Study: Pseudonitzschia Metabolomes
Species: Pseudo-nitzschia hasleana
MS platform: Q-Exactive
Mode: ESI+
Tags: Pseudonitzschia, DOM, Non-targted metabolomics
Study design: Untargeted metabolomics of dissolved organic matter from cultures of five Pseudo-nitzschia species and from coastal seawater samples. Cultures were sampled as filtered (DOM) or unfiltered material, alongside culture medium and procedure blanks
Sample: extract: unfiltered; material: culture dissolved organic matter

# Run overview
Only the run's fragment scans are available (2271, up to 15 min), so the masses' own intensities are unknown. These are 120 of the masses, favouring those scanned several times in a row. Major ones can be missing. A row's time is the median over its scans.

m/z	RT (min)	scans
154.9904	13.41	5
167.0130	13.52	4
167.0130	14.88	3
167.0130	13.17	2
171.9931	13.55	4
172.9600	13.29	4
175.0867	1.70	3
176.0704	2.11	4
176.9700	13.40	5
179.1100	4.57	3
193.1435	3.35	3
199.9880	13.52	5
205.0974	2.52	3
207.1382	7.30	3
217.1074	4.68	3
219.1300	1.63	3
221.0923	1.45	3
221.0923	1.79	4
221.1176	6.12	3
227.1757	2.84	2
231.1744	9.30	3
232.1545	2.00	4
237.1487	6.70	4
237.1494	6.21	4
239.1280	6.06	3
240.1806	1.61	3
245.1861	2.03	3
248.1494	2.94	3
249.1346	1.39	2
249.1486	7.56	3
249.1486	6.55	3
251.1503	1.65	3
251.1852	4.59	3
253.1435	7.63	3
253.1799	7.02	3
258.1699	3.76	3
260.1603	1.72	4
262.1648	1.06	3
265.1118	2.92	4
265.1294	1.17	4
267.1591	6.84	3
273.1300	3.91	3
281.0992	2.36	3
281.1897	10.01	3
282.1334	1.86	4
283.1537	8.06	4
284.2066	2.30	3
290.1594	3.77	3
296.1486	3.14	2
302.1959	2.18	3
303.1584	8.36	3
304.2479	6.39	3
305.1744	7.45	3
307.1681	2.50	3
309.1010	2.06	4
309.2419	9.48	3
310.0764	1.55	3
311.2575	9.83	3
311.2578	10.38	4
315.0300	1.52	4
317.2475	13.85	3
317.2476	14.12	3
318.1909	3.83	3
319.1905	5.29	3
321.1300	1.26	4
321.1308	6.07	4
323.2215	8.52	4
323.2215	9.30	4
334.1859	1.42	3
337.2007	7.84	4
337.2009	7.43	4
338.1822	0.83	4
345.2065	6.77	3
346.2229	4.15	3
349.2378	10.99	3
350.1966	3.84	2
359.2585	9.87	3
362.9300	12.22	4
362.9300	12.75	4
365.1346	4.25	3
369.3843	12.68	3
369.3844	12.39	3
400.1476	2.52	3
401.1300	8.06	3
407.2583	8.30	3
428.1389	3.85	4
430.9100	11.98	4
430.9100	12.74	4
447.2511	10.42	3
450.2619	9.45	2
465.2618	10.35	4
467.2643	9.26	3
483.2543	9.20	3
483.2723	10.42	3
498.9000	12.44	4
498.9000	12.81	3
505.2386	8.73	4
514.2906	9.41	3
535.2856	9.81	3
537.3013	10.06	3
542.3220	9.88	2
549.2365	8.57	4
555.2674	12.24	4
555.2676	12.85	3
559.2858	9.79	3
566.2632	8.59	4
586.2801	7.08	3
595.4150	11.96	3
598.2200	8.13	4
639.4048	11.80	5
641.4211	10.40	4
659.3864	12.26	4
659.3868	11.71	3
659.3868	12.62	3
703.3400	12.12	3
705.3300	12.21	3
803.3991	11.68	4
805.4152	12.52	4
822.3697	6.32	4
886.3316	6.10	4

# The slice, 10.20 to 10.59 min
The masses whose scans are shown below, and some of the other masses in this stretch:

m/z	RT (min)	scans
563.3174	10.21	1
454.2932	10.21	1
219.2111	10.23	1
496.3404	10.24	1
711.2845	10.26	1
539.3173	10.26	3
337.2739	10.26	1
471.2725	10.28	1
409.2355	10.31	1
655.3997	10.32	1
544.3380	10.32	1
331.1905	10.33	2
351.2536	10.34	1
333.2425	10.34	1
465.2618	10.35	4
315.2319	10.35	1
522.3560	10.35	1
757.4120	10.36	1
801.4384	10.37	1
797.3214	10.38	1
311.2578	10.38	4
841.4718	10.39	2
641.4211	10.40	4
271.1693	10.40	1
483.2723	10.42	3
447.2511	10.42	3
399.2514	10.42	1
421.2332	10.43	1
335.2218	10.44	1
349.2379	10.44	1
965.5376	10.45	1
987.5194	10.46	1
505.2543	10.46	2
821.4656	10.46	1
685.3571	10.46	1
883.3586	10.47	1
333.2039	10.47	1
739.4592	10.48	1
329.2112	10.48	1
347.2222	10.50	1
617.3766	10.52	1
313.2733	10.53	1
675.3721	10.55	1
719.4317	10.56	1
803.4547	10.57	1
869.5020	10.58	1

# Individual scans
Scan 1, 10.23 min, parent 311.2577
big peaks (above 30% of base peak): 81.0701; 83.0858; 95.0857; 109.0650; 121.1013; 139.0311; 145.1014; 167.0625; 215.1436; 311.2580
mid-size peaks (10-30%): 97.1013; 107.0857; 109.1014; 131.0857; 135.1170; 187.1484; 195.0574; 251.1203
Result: Ion formula probably C19H35O3+. A better scan would help confirm this.
Assigned peaks:
  311.2580: precursor
  145.1014: C11H13+
  135.1170: C10H15+
  131.0857: C10H11+
  121.1013: C9H13+
  109.1014: C8H13+
  109.0650: C7H9O+
  107.0857: C8H11+
  97.1013: C7H13+
  95.0857: C7H11+
  83.0858: C6H11+
  81.0701: C6H9+

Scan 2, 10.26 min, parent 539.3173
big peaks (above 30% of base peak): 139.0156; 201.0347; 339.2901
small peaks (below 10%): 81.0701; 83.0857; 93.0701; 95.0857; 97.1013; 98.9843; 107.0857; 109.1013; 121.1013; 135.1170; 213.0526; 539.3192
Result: Ion formula probably C26H52O7PS+.
Assigned peaks:
  539.3192: precursor
  339.2901: C21H39O3+
  201.0347: C5H14O4PS+
  139.0156: C3H8O4P+
  121.1013: C9H13+
  98.9843: H4O4P+
  97.1013: C7H13+
  95.0857: C7H11+
  83.0857: C6H11+
  81.0701: C6H9+

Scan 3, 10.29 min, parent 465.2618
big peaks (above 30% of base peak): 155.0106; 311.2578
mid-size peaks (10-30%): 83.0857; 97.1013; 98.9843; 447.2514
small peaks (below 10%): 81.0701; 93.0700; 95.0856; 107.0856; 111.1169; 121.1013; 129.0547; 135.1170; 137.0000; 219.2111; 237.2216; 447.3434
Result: Ion formula probably C22H42O8P+. Class: Glycerophospholipids.
Assigned peaks:
  447.2514: C22H40O7P+
  311.2578: C19H35O3+
  237.2216: C16H29O+
  155.0106: C3H8O5P+
  137.0000: C3H6O4P+
  135.1170: C10H15+
  121.1013: C9H13+
  111.1169: C8H15+
  98.9843: H4O4P+
  97.1013: C7H13+
  95.0856: C7H11+
  83.0857: C6H11+
  81.0701: C6H9+

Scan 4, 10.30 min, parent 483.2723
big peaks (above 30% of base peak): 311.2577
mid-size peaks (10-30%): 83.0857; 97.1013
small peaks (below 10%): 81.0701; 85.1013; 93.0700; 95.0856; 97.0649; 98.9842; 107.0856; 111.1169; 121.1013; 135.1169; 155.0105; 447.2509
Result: Ion C22H44O9P+, likely [M+H]+ of C22H43O9P; structure open. Class: Glycerophospholipids.
Assigned peaks:
  311.2577: C19H35O3+
  155.0105: C3H8O5P+
  121.1013: C9H13+
  111.1169: C8H15+
  97.1013: C7H13+
  83.0857: C6H11+
  81.0701: C6H9+

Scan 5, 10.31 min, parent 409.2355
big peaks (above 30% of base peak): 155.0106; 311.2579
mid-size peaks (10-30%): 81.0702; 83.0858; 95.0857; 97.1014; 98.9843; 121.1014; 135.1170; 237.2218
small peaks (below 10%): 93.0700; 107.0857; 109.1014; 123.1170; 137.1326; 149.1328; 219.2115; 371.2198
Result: Tentatively the lipid LPA 16:1 (C19H37O7P, [M+H]+).
Assigned peaks:
  371.2198: C16H36O7P+
  311.2579: C19H35O3+
  237.2218: C16H29O+
  219.2115: C16H27+
  155.0106: C3H8O5P+
  149.1328: C11H17+
  137.1326: C10H17+
  135.1170: C10H15+
  123.1170: C9H15+
  121.1014: C9H13+
  109.1014: C8H13+
  107.0857: C8H11+
  98.9843: H4O4P+
  97.1014: C7H13+
  95.0857: C7H11+
  93.0700: C7H9+
  83.0858: C6H11+
  81.0702: C6H9+

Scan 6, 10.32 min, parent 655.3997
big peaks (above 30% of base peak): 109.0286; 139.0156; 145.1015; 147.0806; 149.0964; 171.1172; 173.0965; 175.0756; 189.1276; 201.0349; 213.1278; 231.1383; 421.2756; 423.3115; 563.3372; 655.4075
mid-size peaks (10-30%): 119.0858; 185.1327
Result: Small ions: 171.1172 C13H15+, 149.0964 C10H13O+, 145.1015 C11H13+, 119.0858 C9H11+, 109.0286 C6H5O2+.

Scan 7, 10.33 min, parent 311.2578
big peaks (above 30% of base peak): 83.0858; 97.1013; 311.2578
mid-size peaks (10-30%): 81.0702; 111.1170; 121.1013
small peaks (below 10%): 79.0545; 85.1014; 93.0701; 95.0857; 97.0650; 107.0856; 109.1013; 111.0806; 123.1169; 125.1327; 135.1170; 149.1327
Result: The ion is C19H35O3+. Class: Glycerolipids.
Assigned peaks:
  311.2578: precursor
  149.1327: C11H17+
  135.1170: C10H15+
  125.1327: C9H17+
  123.1169: C9H15+
  121.1013: C9H13+
  111.1170: C8H15+
  111.0806: C7H11O+
  109.1013: C8H13+
  107.0856: C8H11+
  97.1013: C7H13+
  97.0650: C6H9O+
  95.0857: C7H11+
  93.0701: C7H9+
  85.1014: C6H13+
  83.0858: C6H11+
  81.0702: C6H9+
  79.0545: C6H7+

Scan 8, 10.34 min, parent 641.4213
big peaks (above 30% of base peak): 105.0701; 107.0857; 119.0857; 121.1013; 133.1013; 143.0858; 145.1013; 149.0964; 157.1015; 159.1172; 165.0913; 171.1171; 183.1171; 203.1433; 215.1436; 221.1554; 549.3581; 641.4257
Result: Small ions: 171.1171 C13H15+, 165.0913 C10H13O2+, 159.1172 C12H15+, 157.1015 C12H13+, 149.0964 C10H13O+, 145.1013 C11H13+, 143.0858 C11H11+, 133.1013 C10H13+, 121.1013 C9H13+, 119.0857 C9H11+, 107.0857 C8H11+, 105.0701 C8H9+.

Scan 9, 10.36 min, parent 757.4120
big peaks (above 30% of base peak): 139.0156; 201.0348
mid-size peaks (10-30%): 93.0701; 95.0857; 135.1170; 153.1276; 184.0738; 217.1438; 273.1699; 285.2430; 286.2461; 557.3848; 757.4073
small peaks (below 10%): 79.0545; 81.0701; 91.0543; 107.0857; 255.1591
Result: Small ions: 153.1276 C10H17O+, 135.1170 C10H15+, 107.0857 C8H11+, 95.0857 C7H11+, 93.0701 C7H9+, 91.0543 C7H7+, 81.0701 C6H9+, 79.0545 C6H7+.

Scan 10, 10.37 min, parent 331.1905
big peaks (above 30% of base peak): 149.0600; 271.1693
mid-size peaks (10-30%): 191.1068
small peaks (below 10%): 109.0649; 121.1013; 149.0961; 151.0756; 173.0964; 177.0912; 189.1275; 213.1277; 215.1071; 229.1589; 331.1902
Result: The ion is C20H27O4+.
Assigned peaks:
  331.1902: precursor
  271.1693: C18H23O2+
  229.1589: C16H21O+
  191.1068: C12H15O2+
  177.0912: C11H13O2+
  149.0961: C10H13O+
  149.0600: C9H9O2+
  121.1013: C9H13+

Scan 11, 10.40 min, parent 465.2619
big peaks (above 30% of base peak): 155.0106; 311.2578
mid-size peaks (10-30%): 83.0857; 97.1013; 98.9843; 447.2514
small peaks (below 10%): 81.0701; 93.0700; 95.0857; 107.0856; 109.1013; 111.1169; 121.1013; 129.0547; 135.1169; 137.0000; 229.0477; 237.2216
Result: Appears at about the same time as scan 4, and together they fit one molecule, C22H43O9P, as [M+H]+ there and [M+H-H2O]+ here. The ion is then C22H42O8P+.
Assigned peaks:
  447.2514: C22H40O7P+
  311.2578: C19H35O3+
  237.2216: C16H29O+
  155.0106: C3H8O5P+
  137.0000: C3H6O4P+
  135.1169: C10H15+
  121.1013: C9H13+
  111.1169: C8H15+
  98.9843: H4O4P+
  97.1013: C7H13+
  95.0857: C7H11+
  83.0857: C6H11+
  81.0701: C6H9+

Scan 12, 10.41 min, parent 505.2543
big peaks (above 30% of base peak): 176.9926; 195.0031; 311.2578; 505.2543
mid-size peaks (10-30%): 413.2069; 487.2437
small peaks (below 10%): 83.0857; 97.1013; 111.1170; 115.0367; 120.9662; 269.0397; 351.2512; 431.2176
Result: Elutes with scan 4, and together they fit one molecule, C22H43O9P, as [M+H]+ there and [M+Na]+ here. Lipid LPG 16:1 (C22H43O9P, [M+Na]+); chains and positions are not fixed.
Assigned peaks:
  505.2543: precursor
  487.2437: C22H41NaO8P+
  431.2176: C19H37NaO7P+
  413.2069: C19H35NaO6P+
  351.2512: C19H36NaO4+
  311.2578: C19H35O3+
  195.0031: C3H9NaO6P+
  176.9926: C3H7NaO5P+
  97.1013: C7H13+
  83.0857: C6H11+

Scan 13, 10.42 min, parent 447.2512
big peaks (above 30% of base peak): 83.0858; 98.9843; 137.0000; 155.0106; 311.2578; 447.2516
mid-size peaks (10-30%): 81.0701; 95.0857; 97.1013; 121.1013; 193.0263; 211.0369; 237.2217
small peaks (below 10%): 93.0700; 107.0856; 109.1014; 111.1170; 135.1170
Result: Comes out with scan 4, and the two masses fit one molecule, C22H43O9P, as [M+H]+ there and [M+H-2H2O]+ here. That would make the ion C22H40O7P+.
Assigned peaks:
  447.2516: precursor
  311.2578: C19H35O3+
  237.2217: C16H29O+
  211.0369: C6H12O6P+
  193.0263: C6H10O5P+
  155.0106: C3H8O5P+
  137.0000: C3H6O4P+
  135.1170: C10H15+
  121.1013: C9H13+
  111.1170: C8H15+
  109.1014: C8H13+
  107.0856: C8H11+
  98.9843: H4O4P+
  97.1013: C7H13+
  95.0857: C7H11+
  93.0700: C7H9+
  83.0858: C6H11+
  81.0701: C6H9+

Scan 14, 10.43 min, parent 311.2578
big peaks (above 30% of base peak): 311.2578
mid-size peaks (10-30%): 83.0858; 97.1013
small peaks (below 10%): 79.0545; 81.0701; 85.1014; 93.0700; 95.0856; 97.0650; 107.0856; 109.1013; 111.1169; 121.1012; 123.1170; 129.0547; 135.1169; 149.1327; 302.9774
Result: The ion is C19H35O3+. Class: Glycerolipids.
Assigned peaks:
  311.2578: precursor
  149.1327: C11H17+
  135.1169: C10H15+
  129.0547: C6H9O3+
  123.1170: C9H15+
  121.1012: C9H13+
  111.1169: C8H15+
  109.1013: C8H13+
  107.0856: C8H11+
  97.1013: C7H13+
  97.0650: C6H9O+
  95.0856: C7H11+
  93.0700: C7H9+
  85.1014: C6H13+
  83.0858: C6H11+
  81.0701: C6H9+
  79.0545: C6H7+

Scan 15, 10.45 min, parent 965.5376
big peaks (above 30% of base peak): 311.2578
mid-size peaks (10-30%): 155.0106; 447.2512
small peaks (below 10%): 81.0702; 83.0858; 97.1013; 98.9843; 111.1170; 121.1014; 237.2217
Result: Elutes with scan 4, and the two masses fit one molecule, C22H43O9P, as [M+H]+ there and [2M+H]+ here. The ion is then C44H87O18P2+.
Assigned peaks:
  447.2512: C22H40O7P+
  311.2578: C19H35O3+
  237.2217: C16H29O+
  155.0106: C3H8O5P+
  98.9843: H4O4P+
  97.1013: C7H13+
  83.0858: C6H11+

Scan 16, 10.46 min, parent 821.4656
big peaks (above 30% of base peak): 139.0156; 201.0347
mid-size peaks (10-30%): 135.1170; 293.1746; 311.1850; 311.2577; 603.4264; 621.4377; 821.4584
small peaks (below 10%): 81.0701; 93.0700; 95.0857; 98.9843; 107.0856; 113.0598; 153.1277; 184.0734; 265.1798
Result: Small ions: 153.1277 C10H17O+, 135.1170 C10H15+, 113.0598 C6H9O2+, 95.0857 C7H11+, 93.0700 C7H9+, 81.0701 C6H9+.

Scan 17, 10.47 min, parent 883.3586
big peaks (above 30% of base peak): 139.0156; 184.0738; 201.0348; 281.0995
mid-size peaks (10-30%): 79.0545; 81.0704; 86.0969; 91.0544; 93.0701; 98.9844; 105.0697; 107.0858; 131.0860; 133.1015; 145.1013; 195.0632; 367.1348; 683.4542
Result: Small ions: 145.1013 C11H13+, 133.1015 C10H13+, 131.0860 C10H11+, 107.0858 C8H11+, 105.0697 C8H9+, 93.0701 C7H9+, 91.0544 C7H7+, 86.0969 C5H12N+, 81.0704 C6H9+, 79.0545 C6H7+.

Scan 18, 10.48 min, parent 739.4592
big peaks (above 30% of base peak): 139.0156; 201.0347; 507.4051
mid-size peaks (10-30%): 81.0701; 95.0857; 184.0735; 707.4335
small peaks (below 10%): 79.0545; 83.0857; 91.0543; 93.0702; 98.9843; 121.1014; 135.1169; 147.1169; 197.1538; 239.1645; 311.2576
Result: Mass differences fit CH4O to 707.4335. Small ions: 147.1169 C11H15+, 121.1014 C9H13+, 95.0857 C7H11+, 93.0702 C7H9+, 81.0701 C6H9+.

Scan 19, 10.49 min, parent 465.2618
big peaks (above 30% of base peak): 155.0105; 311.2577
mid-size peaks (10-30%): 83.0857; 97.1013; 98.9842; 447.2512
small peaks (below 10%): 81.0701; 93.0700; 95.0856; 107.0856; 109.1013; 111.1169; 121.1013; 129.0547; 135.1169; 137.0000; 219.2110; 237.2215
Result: Elutes with scan 4, and the two masses fit one molecule, C22H43O9P, as [M+H]+ there and [M+H-H2O]+ here. The ion is then C22H42O8P+.
Assigned peaks:
  447.2512: C22H40O7P+
  311.2577: C19H35O3+
  237.2215: C16H29O+
  155.0105: C3H8O5P+
  137.0000: C3H6O4P+
  135.1169: C10H15+
  121.1013: C9H13+
  111.1169: C8H15+
  98.9842: H4O4P+
  97.1013: C7H13+
  95.0856: C7H11+
  83.0857: C6H11+
  81.0701: C6H9+

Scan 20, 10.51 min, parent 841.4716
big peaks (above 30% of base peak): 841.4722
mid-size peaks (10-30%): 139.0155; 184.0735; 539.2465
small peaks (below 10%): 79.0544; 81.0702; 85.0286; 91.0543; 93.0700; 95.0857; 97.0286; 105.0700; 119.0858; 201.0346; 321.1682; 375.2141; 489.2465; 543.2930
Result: Small ions: 119.0858 C9H11+, 105.0700 C8H9+, 97.0286 C5H5O2+, 95.0857 C7H11+, 93.0700 C7H9+, 91.0543 C7H7+, 85.0286 C4H5O2+, 81.0702 C6H9+, 79.0544 C6H7+.

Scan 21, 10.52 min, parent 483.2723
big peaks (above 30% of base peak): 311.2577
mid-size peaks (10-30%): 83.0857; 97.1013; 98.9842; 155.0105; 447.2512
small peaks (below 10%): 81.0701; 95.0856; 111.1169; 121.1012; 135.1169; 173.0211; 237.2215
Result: Elutes with scan 12, and together they fit one molecule, C22H43O9P, as [M+Na]+ there and [M+H]+ here. The ion is then C22H44O9P+.
Assigned peaks:
  447.2512: C22H40O7P+
  311.2577: C19H35O3+
  237.2215: C16H29O+
  155.0105: C3H8O5P+
  98.9842: H4O4P+
  97.1013: C7H13+
  83.0857: C6H11+

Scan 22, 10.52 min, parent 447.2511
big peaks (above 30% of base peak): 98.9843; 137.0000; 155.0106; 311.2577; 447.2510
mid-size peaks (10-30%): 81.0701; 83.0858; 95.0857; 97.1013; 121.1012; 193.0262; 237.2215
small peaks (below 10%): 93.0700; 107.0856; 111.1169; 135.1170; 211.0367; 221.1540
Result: This mass peaks at the same time as that of scan 4, and the two masses fit one molecule, C22H43O9P, as [M+H]+ there and [M+H-2H2O]+ here. The ion is then C22H40O7P+.
Assigned peaks:
  447.2510: precursor
  311.2577: C19H35O3+
  237.2215: C16H29O+
  221.1540: C14H21O2+
  211.0367: C6H12O6P+
  193.0262: C6H10O5P+
  155.0106: C3H8O5P+
  137.0000: C3H6O4P+
  135.1170: C10H15+
  121.1012: C9H13+
  111.1169: C8H15+
  107.0856: C8H11+
  98.9843: H4O4P+
  97.1013: C7H13+
  95.0857: C7H11+
  93.0700: C7H9+
  83.0858: C6H11+
  81.0701: C6H9+

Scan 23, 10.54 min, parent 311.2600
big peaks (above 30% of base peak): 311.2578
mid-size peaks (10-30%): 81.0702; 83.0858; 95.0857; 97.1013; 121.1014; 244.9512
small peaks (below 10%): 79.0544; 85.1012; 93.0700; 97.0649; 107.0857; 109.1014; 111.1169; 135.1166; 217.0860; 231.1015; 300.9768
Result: Small ions: 121.1014 C9H13+, 111.1169 C8H15+, 109.1014 C8H13+, 107.0857 C8H11+, 97.1013 C7H13+, 97.0649 C6H9O+, 95.0857 C7H11+, 93.0700 C7H9+, 85.1012 C6H13+, 83.0858 C6H11+, 81.0702 C6H9+, 79.0544 C6H7+.

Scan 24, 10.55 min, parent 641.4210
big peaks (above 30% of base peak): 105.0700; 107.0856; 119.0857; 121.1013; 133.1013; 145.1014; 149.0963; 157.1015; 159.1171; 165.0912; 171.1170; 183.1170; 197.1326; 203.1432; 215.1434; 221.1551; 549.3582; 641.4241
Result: The ion is C42H57O5+. Class: Prenol lipids.
Candidates for C42H58O6 [M+H-H2O]+, with the chance of each:
  Fucoxanthin, CC(=O)OC1CC(C)(C)C(=C=CC(C)=CC=CC(C)=CC=CC=C(C)C=CC=C(C)C(=O)CC23OC2(C)CC(O)CC3(C)C)C(C)(O)C1 23%
  other 77%
Assigned peaks:
  641.4241: precursor
  549.3582: C35H49O5+
  215.1434: C15H19O+
  203.1432: C14H19O+
  197.1326: C15H17+
  183.1170: C14H15+
  171.1170: C13H15+
  165.0912: C10H13O2+
  159.1171: C12H15+
  157.1015: C12H13+
  149.0963: C10H13O+
  145.1014: C11H13+
  133.1013: C10H13+
  121.1013: C9H13+
  119.0857: C9H11+
  107.0856: C8H11+
  105.0700: C8H9+

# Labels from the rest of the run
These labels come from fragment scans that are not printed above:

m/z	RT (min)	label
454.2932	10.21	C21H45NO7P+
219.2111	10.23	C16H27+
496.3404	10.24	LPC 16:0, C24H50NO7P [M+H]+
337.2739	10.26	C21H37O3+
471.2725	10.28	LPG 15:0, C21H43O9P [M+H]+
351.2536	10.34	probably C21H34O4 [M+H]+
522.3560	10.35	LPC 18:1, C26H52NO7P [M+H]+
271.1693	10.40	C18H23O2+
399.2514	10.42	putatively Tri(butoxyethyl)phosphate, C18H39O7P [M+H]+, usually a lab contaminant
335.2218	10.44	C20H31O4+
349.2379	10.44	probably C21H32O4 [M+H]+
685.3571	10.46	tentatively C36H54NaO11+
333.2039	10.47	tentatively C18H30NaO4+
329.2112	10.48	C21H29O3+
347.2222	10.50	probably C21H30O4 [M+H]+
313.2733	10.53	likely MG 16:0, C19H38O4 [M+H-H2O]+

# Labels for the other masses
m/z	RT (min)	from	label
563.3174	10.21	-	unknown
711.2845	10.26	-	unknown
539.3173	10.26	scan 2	tentatively C26H52O7PS+
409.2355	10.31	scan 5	tentatively LPA 16:1, C19H37O7P [M+H]+
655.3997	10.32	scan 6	unknown
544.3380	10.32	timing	probably [M+Na]+ of the molecule that gives 522.3560 (LPC 18:1)
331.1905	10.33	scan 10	C20H27O4+
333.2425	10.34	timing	probably [M+H-H2O]+ of the molecule that gives 351.2536 (C21H34O4)
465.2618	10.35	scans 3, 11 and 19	tentatively C22H42O8P+
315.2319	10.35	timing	probably [M+H-2H2O]+ of the molecule that gives 351.2536 (C21H34O4)
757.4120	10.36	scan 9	unknown
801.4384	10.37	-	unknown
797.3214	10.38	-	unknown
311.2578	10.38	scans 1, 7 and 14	tentatively C19H35O3+
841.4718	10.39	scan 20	unknown
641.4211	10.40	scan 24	C42H57O5+
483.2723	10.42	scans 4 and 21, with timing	probably [M+H]+ of the molecule that gives 505.2543 (LPG 16:1)
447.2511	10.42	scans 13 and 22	tentatively C22H40O7P+
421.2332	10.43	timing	probably [M+Na]+ of the molecule that gives 399.2514 (putatively Tri(butoxyethyl)phosphate), usually a lab contaminant
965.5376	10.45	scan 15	tentatively C44H87O18P2+
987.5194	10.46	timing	probably [2M+Na]+ of the molecule that gives 505.2543 (LPG 16:1)
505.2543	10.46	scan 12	LPG 16:1, C22H43O9P [M+Na]+
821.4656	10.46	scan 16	unknown
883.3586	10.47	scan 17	unknown
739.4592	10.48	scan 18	unknown
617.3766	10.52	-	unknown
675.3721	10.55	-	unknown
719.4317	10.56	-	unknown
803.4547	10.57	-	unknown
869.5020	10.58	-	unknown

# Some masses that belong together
- At 10.34 min, 3 masses probably come from one molecule, C21H34O4: 351.2536 [M+H]+, 333.2425 [M+H-H2O]+ and 315.2319 [M+H-2H2O]+.
- At 10.35 min, 2 masses probably come from one molecule, LPC 18:1 (C26H52NO7P): 522.3560 [M+H]+ and 544.3380 [M+Na]+.
- At 10.42 min, 2 masses probably come from one molecule, putatively Tri(butoxyethyl)phosphate (C18H39O7P), usually a lab contaminant: 399.2514 [M+H]+ and 421.2332 [M+Na]+.
- At 10.46 min, 3 masses probably come from one molecule, LPG 16:1 (C22H43O9P): 505.2543 [M+Na]+, 483.2723 [M+H]+ and 987.5194 [2M+Na]+.